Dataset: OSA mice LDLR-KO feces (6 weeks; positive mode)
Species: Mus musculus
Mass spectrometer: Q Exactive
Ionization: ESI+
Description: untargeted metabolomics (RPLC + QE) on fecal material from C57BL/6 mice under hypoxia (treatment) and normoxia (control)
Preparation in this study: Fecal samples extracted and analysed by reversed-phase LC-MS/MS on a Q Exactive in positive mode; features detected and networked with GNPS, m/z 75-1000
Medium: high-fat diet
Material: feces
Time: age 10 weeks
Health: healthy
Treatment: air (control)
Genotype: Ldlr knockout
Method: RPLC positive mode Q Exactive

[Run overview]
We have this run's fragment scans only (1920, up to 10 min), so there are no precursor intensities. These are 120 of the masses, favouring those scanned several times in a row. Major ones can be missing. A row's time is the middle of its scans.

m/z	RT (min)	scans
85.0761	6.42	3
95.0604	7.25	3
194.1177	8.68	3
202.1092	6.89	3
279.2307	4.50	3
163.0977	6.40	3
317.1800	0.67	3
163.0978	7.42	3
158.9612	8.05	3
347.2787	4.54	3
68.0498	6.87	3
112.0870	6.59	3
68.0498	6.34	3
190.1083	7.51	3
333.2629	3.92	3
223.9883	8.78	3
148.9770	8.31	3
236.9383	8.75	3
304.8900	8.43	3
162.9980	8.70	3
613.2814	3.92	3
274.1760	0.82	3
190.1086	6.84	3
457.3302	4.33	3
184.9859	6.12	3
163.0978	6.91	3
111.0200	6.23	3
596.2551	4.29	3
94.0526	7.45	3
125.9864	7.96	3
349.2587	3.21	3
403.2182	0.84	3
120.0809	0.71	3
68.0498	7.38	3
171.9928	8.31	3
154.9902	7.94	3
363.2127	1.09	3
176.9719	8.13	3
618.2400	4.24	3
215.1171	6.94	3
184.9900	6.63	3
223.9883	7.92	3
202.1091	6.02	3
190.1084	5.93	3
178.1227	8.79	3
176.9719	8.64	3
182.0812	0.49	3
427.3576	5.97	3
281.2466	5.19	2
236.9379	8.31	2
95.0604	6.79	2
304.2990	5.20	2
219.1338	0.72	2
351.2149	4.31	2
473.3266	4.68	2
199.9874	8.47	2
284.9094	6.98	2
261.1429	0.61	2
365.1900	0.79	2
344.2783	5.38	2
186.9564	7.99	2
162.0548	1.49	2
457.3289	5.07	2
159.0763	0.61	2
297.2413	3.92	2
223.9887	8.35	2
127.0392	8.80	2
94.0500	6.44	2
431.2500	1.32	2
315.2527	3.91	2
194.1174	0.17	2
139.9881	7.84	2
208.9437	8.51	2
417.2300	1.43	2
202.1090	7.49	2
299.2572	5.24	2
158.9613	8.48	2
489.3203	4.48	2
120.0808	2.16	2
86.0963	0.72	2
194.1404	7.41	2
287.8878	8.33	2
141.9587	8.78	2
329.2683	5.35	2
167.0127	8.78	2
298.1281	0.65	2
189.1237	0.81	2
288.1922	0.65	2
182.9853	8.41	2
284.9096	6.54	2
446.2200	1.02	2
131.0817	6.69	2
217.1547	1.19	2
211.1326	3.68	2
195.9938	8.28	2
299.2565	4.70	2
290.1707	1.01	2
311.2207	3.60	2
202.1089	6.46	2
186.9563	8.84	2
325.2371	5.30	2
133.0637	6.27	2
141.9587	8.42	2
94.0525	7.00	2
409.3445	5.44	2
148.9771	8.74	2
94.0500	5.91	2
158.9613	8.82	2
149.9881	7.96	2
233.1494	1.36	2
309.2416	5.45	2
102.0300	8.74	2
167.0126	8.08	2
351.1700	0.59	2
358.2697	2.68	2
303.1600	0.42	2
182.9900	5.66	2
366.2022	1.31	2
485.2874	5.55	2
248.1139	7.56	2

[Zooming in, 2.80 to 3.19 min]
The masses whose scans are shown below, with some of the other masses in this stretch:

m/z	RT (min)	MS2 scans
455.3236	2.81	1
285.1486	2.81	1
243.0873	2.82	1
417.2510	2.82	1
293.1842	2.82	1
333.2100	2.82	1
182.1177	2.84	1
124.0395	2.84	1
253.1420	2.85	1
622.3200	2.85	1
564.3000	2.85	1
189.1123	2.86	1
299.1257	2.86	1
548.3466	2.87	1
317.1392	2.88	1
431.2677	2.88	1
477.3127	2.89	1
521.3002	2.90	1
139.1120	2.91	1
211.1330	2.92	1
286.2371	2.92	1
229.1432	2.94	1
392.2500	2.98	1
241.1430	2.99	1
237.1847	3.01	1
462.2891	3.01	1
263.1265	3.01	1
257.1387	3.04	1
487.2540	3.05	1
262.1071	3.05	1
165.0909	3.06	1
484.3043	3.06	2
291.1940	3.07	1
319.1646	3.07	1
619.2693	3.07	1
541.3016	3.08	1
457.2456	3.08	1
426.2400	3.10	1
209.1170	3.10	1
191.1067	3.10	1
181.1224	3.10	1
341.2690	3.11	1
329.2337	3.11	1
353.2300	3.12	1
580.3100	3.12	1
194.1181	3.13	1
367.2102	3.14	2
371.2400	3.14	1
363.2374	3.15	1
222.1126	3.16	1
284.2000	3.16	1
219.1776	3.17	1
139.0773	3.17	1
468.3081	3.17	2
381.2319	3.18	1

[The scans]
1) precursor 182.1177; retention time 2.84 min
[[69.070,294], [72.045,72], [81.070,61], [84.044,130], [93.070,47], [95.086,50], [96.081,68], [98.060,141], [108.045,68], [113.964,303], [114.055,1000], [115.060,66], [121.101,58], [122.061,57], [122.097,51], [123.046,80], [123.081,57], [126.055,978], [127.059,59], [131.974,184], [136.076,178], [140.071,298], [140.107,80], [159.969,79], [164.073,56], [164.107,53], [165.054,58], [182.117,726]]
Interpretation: C10H16NO2+; most likely C10H15NO2 as [M+H]+. No structure assigned. (p = 0.89).
Peak assignments:
- 69.070 = C5H9+ (C5H7NO2 lost)
- 72.045 = C3H6NO+ (C7H10O lost)
- 81.070 = C6H9+ (C4H7NO2 lost)
- 84.044 = C4H6NO+ (C6H10O lost)
- 93.070 = C7H9+ (C3H7NO2 lost)
- 95.086 = C7H11+ (C3H5NO2 lost)
- 96.081 = C6H10N+ (C4H6O2 lost)
- 98.060 = C5H8NO+ (C5H8O lost)
- 108.045 = C6H6NO+ (C4H10O lost)
- 114.055 = C5H8NO2+ (C5H8 lost)
- 122.097 = C8H12N+ (C2H4O2 lost)
- 123.081 = C8H11O+ (C2H5NO lost)
- 126.055 = C6H8NO2+ (C4H8 lost)
- 136.076 = C8H10NO+ (C2H6O lost)
- 140.071 = C7H10NO2+ (C3H6 lost)
- 140.107 = C8H14NO+ (C2H2O lost)
- 164.107 = C10H14NO+ (H2O lost)
- 182.117 = C10H16NO2+ (precursor)

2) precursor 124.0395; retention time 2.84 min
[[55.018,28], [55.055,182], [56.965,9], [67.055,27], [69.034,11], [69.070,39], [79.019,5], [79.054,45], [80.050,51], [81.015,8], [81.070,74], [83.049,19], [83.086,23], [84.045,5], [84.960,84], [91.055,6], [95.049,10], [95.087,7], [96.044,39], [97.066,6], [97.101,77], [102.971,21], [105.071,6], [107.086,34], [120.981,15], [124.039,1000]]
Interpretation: Ion formula probably C6H6NO2+.

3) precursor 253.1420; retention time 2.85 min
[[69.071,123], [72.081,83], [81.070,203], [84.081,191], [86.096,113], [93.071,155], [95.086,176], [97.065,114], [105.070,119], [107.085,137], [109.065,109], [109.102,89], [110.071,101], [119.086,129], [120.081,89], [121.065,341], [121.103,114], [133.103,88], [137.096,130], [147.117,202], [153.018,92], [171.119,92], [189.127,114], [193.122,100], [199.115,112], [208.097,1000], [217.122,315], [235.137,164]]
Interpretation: Neutral losses: 2 H2O to 217.122, CH2O2 + H2O to 189.127, C6H10O4 to 107.085. Small ions: 147.117 C11H15+, 120.081 C8H10N+, 119.086 C9H11+, 109.102 C8H13+, 107.085 C8H11+, 105.070 C8H9+, 95.086 C7H11+, 86.096 C5H12N+, 84.081 C5H10N+, 81.070 C6H9+, 72.081 C4H10N+, 69.071 C5H9+.

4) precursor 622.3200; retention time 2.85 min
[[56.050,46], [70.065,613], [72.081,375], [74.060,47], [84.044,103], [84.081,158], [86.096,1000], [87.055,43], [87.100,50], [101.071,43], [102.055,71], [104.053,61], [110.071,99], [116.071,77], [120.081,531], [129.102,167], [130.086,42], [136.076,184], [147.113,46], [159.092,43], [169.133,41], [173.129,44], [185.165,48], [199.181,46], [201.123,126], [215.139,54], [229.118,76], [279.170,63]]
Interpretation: Small ions: 120.081 C8H10N+, 116.071 C5H10NO2+, 102.055 C4H8NO2+, 86.096 C5H12N+, 84.081 C5H10N+, 84.044 C4H6NO+, 72.081 C4H10N+, 70.065 C4H8N+.

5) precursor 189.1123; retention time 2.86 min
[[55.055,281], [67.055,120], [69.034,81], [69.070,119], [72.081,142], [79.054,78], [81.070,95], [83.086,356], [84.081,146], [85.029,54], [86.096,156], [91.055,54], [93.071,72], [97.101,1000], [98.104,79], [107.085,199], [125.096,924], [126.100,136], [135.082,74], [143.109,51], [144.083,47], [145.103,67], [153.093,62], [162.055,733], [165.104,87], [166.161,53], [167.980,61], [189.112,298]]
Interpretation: Neutral losses: CH2O2 + H2O to 125.096. Small ions: 97.101 C7H13+, 86.096 C5H12N+, 85.029 C4H5O2+, 84.081 C5H10N+, 83.086 C6H11+, 81.070 C6H9+, 72.081 C4H10N+, 69.070 C5H9+, 67.055 C5H7+, 55.055 C4H7+.

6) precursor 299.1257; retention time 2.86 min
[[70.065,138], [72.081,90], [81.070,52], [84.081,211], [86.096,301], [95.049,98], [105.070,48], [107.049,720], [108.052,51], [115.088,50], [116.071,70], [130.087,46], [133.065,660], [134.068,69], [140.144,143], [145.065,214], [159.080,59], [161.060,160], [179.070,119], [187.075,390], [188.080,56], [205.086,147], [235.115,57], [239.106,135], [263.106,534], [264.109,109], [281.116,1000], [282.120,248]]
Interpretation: Neutral losses: H2O to 281.116, 2 H2O to 263.106, C2H4O2 to 239.106. Small ions: 140.144 C9H18N+, 116.071 C5H10NO2+, 86.096 C5H12N+, 84.081 C5H10N+, 81.070 C6H9+, 72.081 C4H10N+, 70.065 C4H8N+. Ranked ion formulas (unconfirmed): C13H20ClN4O2+ 0.12.

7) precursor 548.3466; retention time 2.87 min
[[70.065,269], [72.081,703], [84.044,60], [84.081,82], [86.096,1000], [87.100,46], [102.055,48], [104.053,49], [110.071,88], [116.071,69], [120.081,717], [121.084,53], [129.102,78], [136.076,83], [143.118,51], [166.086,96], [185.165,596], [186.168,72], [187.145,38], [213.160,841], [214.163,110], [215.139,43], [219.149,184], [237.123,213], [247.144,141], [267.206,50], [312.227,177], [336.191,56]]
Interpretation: C28H46N5O6+; most likely C28H45N5O6 as [M+H]+. No structure assigned. (p = 0.86).
Peak assignments:
- 70.065 = C4H8N+
- 72.081 = C4H10N+
- 84.044 = C4H6NO+
- 84.081 = C5H10N+
- 86.096 = C5H12N+
- 102.055 = C4H8NO2+
- 110.071 = C5H8N3+
- 116.071 = C5H10NO2+
- 120.081 = C8H10N+
- 129.102 = C6H13N2O+
- 136.076 = C8H10NO+
- 143.118 = C7H15N2O+
- 166.086 = C9H12NO2+
- 185.165 = C10H21N2O+
- 213.160 = C11H21N2O2+
- 215.139 = C10H19N2O3+
- 219.149 = C13H19N2O+
- 237.123 = C12H17N2O3+
- 247.144 = C14H19N2O2+
- 267.206 = C15H27N2O2+
- 312.227 = C16H30N3O3+
- 336.191 = C17H26N3O4+

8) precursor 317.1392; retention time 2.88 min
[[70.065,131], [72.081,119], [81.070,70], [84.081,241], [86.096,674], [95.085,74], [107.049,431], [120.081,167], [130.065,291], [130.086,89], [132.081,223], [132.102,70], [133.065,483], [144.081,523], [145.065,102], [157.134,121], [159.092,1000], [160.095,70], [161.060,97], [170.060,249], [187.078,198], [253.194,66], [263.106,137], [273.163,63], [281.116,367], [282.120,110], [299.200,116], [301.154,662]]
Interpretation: Small ions: 144.081 C10H10N+, 132.081 C9H10N+, 130.065 C9H8N+, 120.081 C8H10N+, 95.085 C7H11+, 86.096 C5H12N+, 84.081 C5H10N+, 81.070 C6H9+, 72.081 C4H10N+, 70.065 C4H8N+.

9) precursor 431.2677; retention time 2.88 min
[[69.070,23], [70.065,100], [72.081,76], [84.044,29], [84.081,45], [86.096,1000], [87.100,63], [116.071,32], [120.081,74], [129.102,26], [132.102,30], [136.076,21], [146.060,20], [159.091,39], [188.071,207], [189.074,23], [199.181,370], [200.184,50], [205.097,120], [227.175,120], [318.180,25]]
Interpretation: C23H35N4O4+; most likely C23H34N4O4 as [M+H]+. No structure assigned. (p = 0.99). Likely class: Polypeptides.
Peak assignments:
- 70.065 = C4H8N+
- 72.081 = C4H10N+
- 84.081 = C5H10N+
- 86.096 = C5H12N+
- 120.081 = C8H10N+
- 188.071 = C11H10NO2+
- 199.181 = C11H23N2O+
- 205.097 = C11H13N2O2+
- 227.175 = C12H23N2O2+
Structure candidates for C23H34N4O4 [M+H]+, most likely first:
- CC(C)CC(N)C(=O)NC(CC(C)C)C(=O)NC(Cc1c[nH]c2ccccc12)C(=O)O: 0.17
- CCC(C)C(N)C(=O)NC(CC(C)C)C(=O)NC(Cc1c[nH]c2ccccc12)C(=O)O: 0.12
- CCC(C)C(NC(=O)C(N)CC(C)C)C(=O)NC(Cc1c[nH]c2ccccc12)C(=O)O: 0.10
- CCC(C)C(N)C(=O)NC(C(=O)NC(Cc1c[nH]c2ccccc12)C(=O)O)C(C)CC: 0.08
- other: 0.53

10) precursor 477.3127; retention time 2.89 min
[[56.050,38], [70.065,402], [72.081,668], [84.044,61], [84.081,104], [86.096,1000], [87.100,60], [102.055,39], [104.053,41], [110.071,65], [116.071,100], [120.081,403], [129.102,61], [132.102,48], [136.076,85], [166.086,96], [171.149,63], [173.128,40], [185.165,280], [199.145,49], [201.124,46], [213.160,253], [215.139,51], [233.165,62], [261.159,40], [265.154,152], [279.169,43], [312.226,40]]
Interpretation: Small ions: 120.081 C8H10N+, 116.071 C5H10NO2+, 86.096 C5H12N+, 84.081 C5H10N+, 84.044 C4H6NO+, 72.081 C4H10N+, 70.065 C4H8N+. Ranked ion formulas (unconfirmed): C27H45N2O3S+ 0.09.

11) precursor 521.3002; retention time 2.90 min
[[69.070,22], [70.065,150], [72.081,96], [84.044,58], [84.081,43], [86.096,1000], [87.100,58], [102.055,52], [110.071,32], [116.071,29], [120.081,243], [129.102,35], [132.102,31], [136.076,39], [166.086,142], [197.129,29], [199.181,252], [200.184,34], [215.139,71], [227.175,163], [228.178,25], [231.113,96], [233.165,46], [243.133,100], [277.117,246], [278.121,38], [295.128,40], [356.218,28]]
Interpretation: C26H41N4O7+; most likely C26H40N4O7 as [M+H]+. No structure assigned. A better scan would help confirm this. (p = 0.75).
Peak assignments:
- 70.065 = C4H8N+
- 72.081 = C4H10N+
- 84.044 = C4H6NO+
- 84.081 = C5H10N+
- 86.096 = C5H12N+
- 102.055 = C4H8NO2+
- 120.081 = C8H10N+
- 166.086 = C9H12NO2+
- 199.181 = C11H23N2O+
- 215.139 = C10H19N2O3+
- 227.175 = C12H23N2O2+
- 231.113 = C13H15N2O2+
- 233.165 = C14H21N2O+
- 243.133 = C11H19N2O4+
- 277.117 = C14H17N2O4+
Structure candidates for C26H40N4O7 [M+H]+, most likely first:
- CCC(C)C(N)C(=O)NC(C(=O)NC(CCC(=O)O)C(=O)NC(Cc1ccccc1)C(=O)O)C(C)CC (in silico): 0.08
- CCC(C)C(N)C(=O)NC(CC(C)C)C(=O)NC(CCC(=O)O)C(=O)NC(Cc1ccccc1)C(=O)O (in silico): 0.03
- CCC(C)C(NC(=O)C(N)CC(C)C)C(=O)NC(CCC(=O)O)C(=O)NC(Cc1ccccc1)C(=O)O (in silico): 0.03
- other: 0.86

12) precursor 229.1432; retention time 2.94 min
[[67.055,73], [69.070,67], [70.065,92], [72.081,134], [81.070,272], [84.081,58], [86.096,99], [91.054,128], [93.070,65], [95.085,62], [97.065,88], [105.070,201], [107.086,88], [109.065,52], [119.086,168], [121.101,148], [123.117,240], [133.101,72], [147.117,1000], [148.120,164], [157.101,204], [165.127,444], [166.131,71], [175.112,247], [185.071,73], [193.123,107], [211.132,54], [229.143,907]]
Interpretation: Likely the lipid FA 12:2;O2 (C12H20O4, [M+H]+). (p = 0.77).
Peak assignments:
- 67.055 = C5H7+ (C7H14O4 lost)
- 69.070 = C5H9+ (C7H12O4 lost)
- 81.070 = C6H9+ (C6H12O4 lost)
- 91.054 = C7H7+
- 93.070 = C7H9+ (C5H12O4 lost)
- 95.085 = C7H11+ (C5H10O4 lost)
- 97.065 = C6H9O+ (C6H12O3 lost)
- 105.070 = C8H9+
- 107.086 = C8H11+ (C4H10O4 lost)
- 109.065 = C7H9O+ (C5H12O3 lost)
- 119.086 = C9H11+
- 123.117 = C9H15+ (C3H6O4 lost)
- 133.101 = C10H13+
- 147.117 = C11H15+
- 157.101 = C12H13+
- 165.127 = C11H17O+ (CH2O2 + H2O lost)
- 175.112 = C12H15O+ (3 H2O lost)
- 193.123 = C12H17O2+ (2 H2O lost)
- 211.132 = C12H19O3+ (H2O lost)
- 229.143 = C12H21O4+ (precursor)

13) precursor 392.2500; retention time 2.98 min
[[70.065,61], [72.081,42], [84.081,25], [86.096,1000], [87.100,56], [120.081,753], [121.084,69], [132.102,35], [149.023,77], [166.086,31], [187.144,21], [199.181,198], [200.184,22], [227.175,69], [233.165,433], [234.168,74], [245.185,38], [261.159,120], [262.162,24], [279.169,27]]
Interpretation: Small ions: 120.081 C8H10N+, 86.096 C5H12N+, 70.065 C4H8N+.

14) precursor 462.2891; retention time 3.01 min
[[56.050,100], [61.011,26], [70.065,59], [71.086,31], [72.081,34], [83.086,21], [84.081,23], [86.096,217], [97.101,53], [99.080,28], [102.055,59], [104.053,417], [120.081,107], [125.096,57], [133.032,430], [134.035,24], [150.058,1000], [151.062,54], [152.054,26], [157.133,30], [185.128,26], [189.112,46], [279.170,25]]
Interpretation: Ion formula probably C23H44NO6S+. A better scan would help confirm this. (p = 0.70).
Peak assignments:
- 56.050 = C3H6N+
- 70.065 = C4H8N+
- 86.096 = C5H12N+
- 97.101 = C7H13+
- 102.055 = C4H8NO2+
- 104.053 = C4H10NS+
- 120.081 = C8H10N+
- 125.096 = C8H13O+
- 133.032 = C5H9O2S+
- 150.058 = C5H12NO2S+
- 189.112 = C9H17O4+

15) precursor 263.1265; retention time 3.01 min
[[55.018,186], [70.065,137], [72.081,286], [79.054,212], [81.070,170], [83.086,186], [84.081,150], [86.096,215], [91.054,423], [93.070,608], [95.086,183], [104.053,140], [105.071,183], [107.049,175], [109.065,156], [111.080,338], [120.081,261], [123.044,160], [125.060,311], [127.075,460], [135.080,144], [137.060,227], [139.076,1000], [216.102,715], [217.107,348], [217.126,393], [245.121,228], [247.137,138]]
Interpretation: Small ions: 120.081 C8H10N+, 105.071 C8H9+, 95.086 C7H11+, 93.070 C7H9+, 91.054 C7H7+, 86.096 C5H12N+, 84.081 C5H10N+, 83.086 C6H11+, 81.070 C6H9+, 79.054 C6H7+, 72.081 C4H10N+, 70.065 C4H8N+, 55.018 C3H3O+.

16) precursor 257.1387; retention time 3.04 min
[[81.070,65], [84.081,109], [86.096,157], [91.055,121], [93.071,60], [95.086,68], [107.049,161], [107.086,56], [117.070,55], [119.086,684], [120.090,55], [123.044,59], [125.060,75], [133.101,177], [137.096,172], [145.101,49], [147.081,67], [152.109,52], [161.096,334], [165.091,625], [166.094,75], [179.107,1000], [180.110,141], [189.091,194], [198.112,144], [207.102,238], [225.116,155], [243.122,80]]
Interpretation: Small ions: 133.101 C10H13+, 119.086 C9H11+, 107.086 C8H11+, 95.086 C7H11+, 93.071 C7H9+, 91.055 C7H7+, 86.096 C5H12N+, 84.081 C5H10N+, 81.070 C6H9+. Ranked ion formulas (unconfirmed): C14H17N4O+ 0.31.

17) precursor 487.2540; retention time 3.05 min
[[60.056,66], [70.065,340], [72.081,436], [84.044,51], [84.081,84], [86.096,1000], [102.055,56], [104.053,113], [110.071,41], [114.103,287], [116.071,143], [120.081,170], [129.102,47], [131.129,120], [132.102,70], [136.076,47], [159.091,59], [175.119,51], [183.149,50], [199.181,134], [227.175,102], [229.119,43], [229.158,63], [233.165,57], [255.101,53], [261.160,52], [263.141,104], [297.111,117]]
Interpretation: Small ions: 159.091 C10H11N2+, 131.129 C5H15N4+, 120.081 C8H10N+, 116.071 C5H10NO2+, 102.055 C4H8NO2+, 86.096 C5H12N+, 84.081 C5H10N+, 84.044 C4H6NO+, 72.081 C4H10N+, 70.065 C4H8N+.

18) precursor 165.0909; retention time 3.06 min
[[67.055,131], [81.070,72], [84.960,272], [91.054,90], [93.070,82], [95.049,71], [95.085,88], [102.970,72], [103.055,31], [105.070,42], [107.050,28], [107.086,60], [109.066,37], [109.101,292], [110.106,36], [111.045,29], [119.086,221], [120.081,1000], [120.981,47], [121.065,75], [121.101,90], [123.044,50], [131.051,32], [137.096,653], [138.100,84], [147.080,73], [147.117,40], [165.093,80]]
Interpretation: Neutral losses: CO to 137.096, CH2O2 to 119.086. Small ions: 120.081 C8H10N+, 119.086 C9H11+, 109.101 C8H13+, 107.086 C8H11+, 95.085 C7H11+, 93.070 C7H9+, 91.054 C7H7+, 81.070 C6H9+, 67.055 C5H7+.

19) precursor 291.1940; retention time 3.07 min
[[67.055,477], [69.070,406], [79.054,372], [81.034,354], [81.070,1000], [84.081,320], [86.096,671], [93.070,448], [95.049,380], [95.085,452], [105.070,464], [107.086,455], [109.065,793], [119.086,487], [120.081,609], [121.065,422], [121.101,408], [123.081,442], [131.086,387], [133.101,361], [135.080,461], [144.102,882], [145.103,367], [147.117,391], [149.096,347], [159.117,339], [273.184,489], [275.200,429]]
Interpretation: Neutral losses: H2O to 273.184. Small ions: 159.117 C12H15+, 147.117 C11H15+, 133.101 C10H13+, 131.086 C10H11+, 119.086 C9H11+, 107.086 C8H11+, 105.070 C8H9+, 95.085 C7H11+, 93.070 C7H9+, 86.096 C5H12N+, 84.081 C5H10N+, 81.070 C6H9+, 79.054 C6H7+, 69.070 C5H9+, 67.055 C5H7+.

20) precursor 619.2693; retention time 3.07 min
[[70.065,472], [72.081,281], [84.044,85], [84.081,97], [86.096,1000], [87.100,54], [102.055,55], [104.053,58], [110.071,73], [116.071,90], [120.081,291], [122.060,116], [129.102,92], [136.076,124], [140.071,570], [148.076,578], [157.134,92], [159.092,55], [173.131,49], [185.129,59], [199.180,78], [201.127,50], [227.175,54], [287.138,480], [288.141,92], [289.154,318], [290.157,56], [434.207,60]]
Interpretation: C33H39N4O8+; most likely C33H38N4O8 as [M+H]+. No structure assigned. (p = 0.87). Likely class: Tetrapyrroles and derivatives.
Peak assignments:
- 70.065 = C4H8N+
- 72.081 = C4H10N+
- 84.044 = C4H6NO+
- 84.081 = C5H10N+
- 86.096 = C5H12N+
- 102.055 = C4H8NO2+
- 110.071 = C5H8N3+
- 116.071 = C5H10NO2+
- 120.081 = C8H10N+
- 122.060 = C7H8NO+
- 129.102 = C6H13N2O+
- 136.076 = C8H10NO+
- 140.071 = C7H10NO2+
- 148.076 = C9H10NO+
- 157.134 = C8H17N2O+
- 159.092 = C10H11N2+
- 173.131 = C13H17+
- 185.129 = C9H17N2O2+
- 199.180 = C11H23N2O+
- 201.127 = C14H17O+
- 227.175 = C12H23N2O2+
- 287.138 = C16H19N2O3+
- 289.154 = C16H21N2O3+
- 434.207 = C25H28N3O4+ (C8H11NO4 lost)
Structure candidates for C33H38N4O8 [M+H]+, most likely first:
- C=CC1=C(C)C(Cc2[nH]c(C3c4[nH]c(CC5NC(=O)C(C)=C5CCO)c(C)c4C(=O)C3C(=O)O)c(CCC(=O)O)c2C)NC1=O (in silico): 0.19
- other: 0.81

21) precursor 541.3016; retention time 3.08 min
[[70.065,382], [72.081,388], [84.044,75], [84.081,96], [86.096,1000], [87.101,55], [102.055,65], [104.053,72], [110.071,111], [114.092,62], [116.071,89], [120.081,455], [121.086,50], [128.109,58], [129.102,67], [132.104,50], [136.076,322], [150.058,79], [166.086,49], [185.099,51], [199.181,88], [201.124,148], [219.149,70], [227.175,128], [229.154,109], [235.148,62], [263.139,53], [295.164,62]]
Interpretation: Small ions: 120.081 C8H10N+, 116.071 C5H10NO2+, 102.055 C4H8NO2+, 86.096 C5H12N+, 84.081 C5H10N+, 84.044 C4H6NO+, 72.081 C4H10N+, 70.065 C4H8N+.

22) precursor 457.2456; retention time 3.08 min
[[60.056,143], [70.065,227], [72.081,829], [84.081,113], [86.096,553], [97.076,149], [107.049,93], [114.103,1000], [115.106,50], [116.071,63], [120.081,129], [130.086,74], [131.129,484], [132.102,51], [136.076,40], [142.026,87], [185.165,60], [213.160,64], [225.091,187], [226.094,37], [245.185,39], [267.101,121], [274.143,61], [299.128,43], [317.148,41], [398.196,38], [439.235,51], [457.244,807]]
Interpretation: Small ions: 131.129 C5H15N4+, 120.081 C8H10N+, 116.071 C5H10NO2+, 97.076 C5H9N2+, 86.096 C5H12N+, 84.081 C5H10N+, 72.081 C4H10N+, 70.065 C4H8N+. Ranked ion formulas (unconfirmed): C24H33N4O5+ 0.45; C21H37N4O5S+ 0.21; C29H33N2O3+ 0.20.

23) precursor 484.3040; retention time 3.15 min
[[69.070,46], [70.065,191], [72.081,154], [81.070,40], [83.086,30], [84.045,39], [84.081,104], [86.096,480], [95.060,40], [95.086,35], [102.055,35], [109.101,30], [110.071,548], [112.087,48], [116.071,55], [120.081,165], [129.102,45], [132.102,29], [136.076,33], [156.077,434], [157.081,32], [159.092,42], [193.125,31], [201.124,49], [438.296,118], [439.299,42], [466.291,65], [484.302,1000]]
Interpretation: C24H42N3O7+; most likely C24H41N3O7 as [M+H]+. No structure assigned. (p = 0.74). Likely class: Carboxylic acids and derivatives. A better scan would help confirm this.
Peak assignments:
- 69.070 = C5H9+
- 70.065 = C4H8N+
- 72.081 = C4H10N+
- 81.070 = C6H9+
- 83.086 = C6H11+
- 84.045 = C4H6NO+
- 84.081 = C5H10N+
- 86.096 = C5H12N+
- 95.060 = C5H7N2+
- 95.086 = C7H11+
- 102.055 = C4H8NO2+
- 109.101 = C8H13+
- 110.071 = C5H8N3+
- 112.087 = C5H10N3+
- 116.071 = C5H10NO2+
- 120.081 = C8H10N+
- 129.102 = C6H13N2O+
- 132.102 = C6H14NO2+
- 136.076 = C8H10NO+
- 156.077 = C6H10N3O2+
- 159.092 = C10H11N2+
- 201.124 = C9H17N2O3+
- 438.296 = C23H40N3O5+ (CH2O2 lost)
- 466.291 = C24H40N3O6+ (H2O lost)
- 484.302 = C24H42N3O7+ (precursor)

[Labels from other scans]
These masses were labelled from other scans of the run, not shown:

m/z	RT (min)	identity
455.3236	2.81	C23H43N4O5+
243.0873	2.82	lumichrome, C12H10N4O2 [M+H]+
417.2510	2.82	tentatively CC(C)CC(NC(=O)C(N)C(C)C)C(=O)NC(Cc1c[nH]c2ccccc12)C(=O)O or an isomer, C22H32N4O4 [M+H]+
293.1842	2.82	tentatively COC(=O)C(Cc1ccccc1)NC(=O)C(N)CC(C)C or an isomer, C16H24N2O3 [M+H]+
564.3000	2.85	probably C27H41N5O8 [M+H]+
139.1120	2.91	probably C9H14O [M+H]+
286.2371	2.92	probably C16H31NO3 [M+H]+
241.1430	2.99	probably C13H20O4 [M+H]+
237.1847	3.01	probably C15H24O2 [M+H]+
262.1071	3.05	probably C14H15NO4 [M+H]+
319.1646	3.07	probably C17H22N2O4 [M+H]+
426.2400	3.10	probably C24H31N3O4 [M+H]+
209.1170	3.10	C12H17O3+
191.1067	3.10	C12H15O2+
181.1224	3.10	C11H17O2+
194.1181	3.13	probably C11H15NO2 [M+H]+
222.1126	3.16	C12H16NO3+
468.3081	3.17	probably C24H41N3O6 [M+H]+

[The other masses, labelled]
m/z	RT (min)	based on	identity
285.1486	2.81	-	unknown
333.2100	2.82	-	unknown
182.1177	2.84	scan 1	probably C10H15NO2 [M+H]+
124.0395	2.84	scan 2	tentatively C6H6NO2+
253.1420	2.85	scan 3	unknown
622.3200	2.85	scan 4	unknown
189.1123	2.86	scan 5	unknown
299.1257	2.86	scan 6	unknown
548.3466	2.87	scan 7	probably C28H45N5O6 [M+H]+
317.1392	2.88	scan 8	unknown
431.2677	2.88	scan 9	probably C23H34N4O4 [M+H]+
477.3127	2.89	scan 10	unknown
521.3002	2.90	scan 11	probably C26H40N4O7 [M+H]+
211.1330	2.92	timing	probably [M+H-H2O]+ of the molecule that gives 229.1432 (likely FA 12:2;O2)
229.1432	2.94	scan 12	likely FA 12:2;O2, C12H20O4 [M+H]+
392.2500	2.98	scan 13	unknown
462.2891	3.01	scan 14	tentatively C23H44NO6S+
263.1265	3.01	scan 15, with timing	probably [M+Na]+ of the molecule that gives 241.1430 (C13H20O4)
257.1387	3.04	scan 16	unknown
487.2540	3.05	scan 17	unknown
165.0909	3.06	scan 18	unknown
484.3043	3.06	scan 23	probably C24H41N3O7 [M+H]+
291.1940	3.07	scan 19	unknown
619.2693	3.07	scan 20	probably C33H38N4O8 [M+H]+
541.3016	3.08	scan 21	unknown
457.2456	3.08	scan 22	unknown
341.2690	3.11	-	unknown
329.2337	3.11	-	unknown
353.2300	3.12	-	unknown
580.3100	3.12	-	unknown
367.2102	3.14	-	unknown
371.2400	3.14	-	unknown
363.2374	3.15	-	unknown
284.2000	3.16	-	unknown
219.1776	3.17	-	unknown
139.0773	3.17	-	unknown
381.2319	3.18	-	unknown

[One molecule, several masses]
- At 2.94 min, 2 masses probably come from one molecule, likely FA 12:2;O2 (C12H20O4): 229.1432 [M+H]+ and 211.1330 [M+H-H2O]+.
- At 2.99 min, 2 masses probably come from one molecule, C13H20O4: 241.1430 [M+H]+ and 263.1265 [M+Na]+.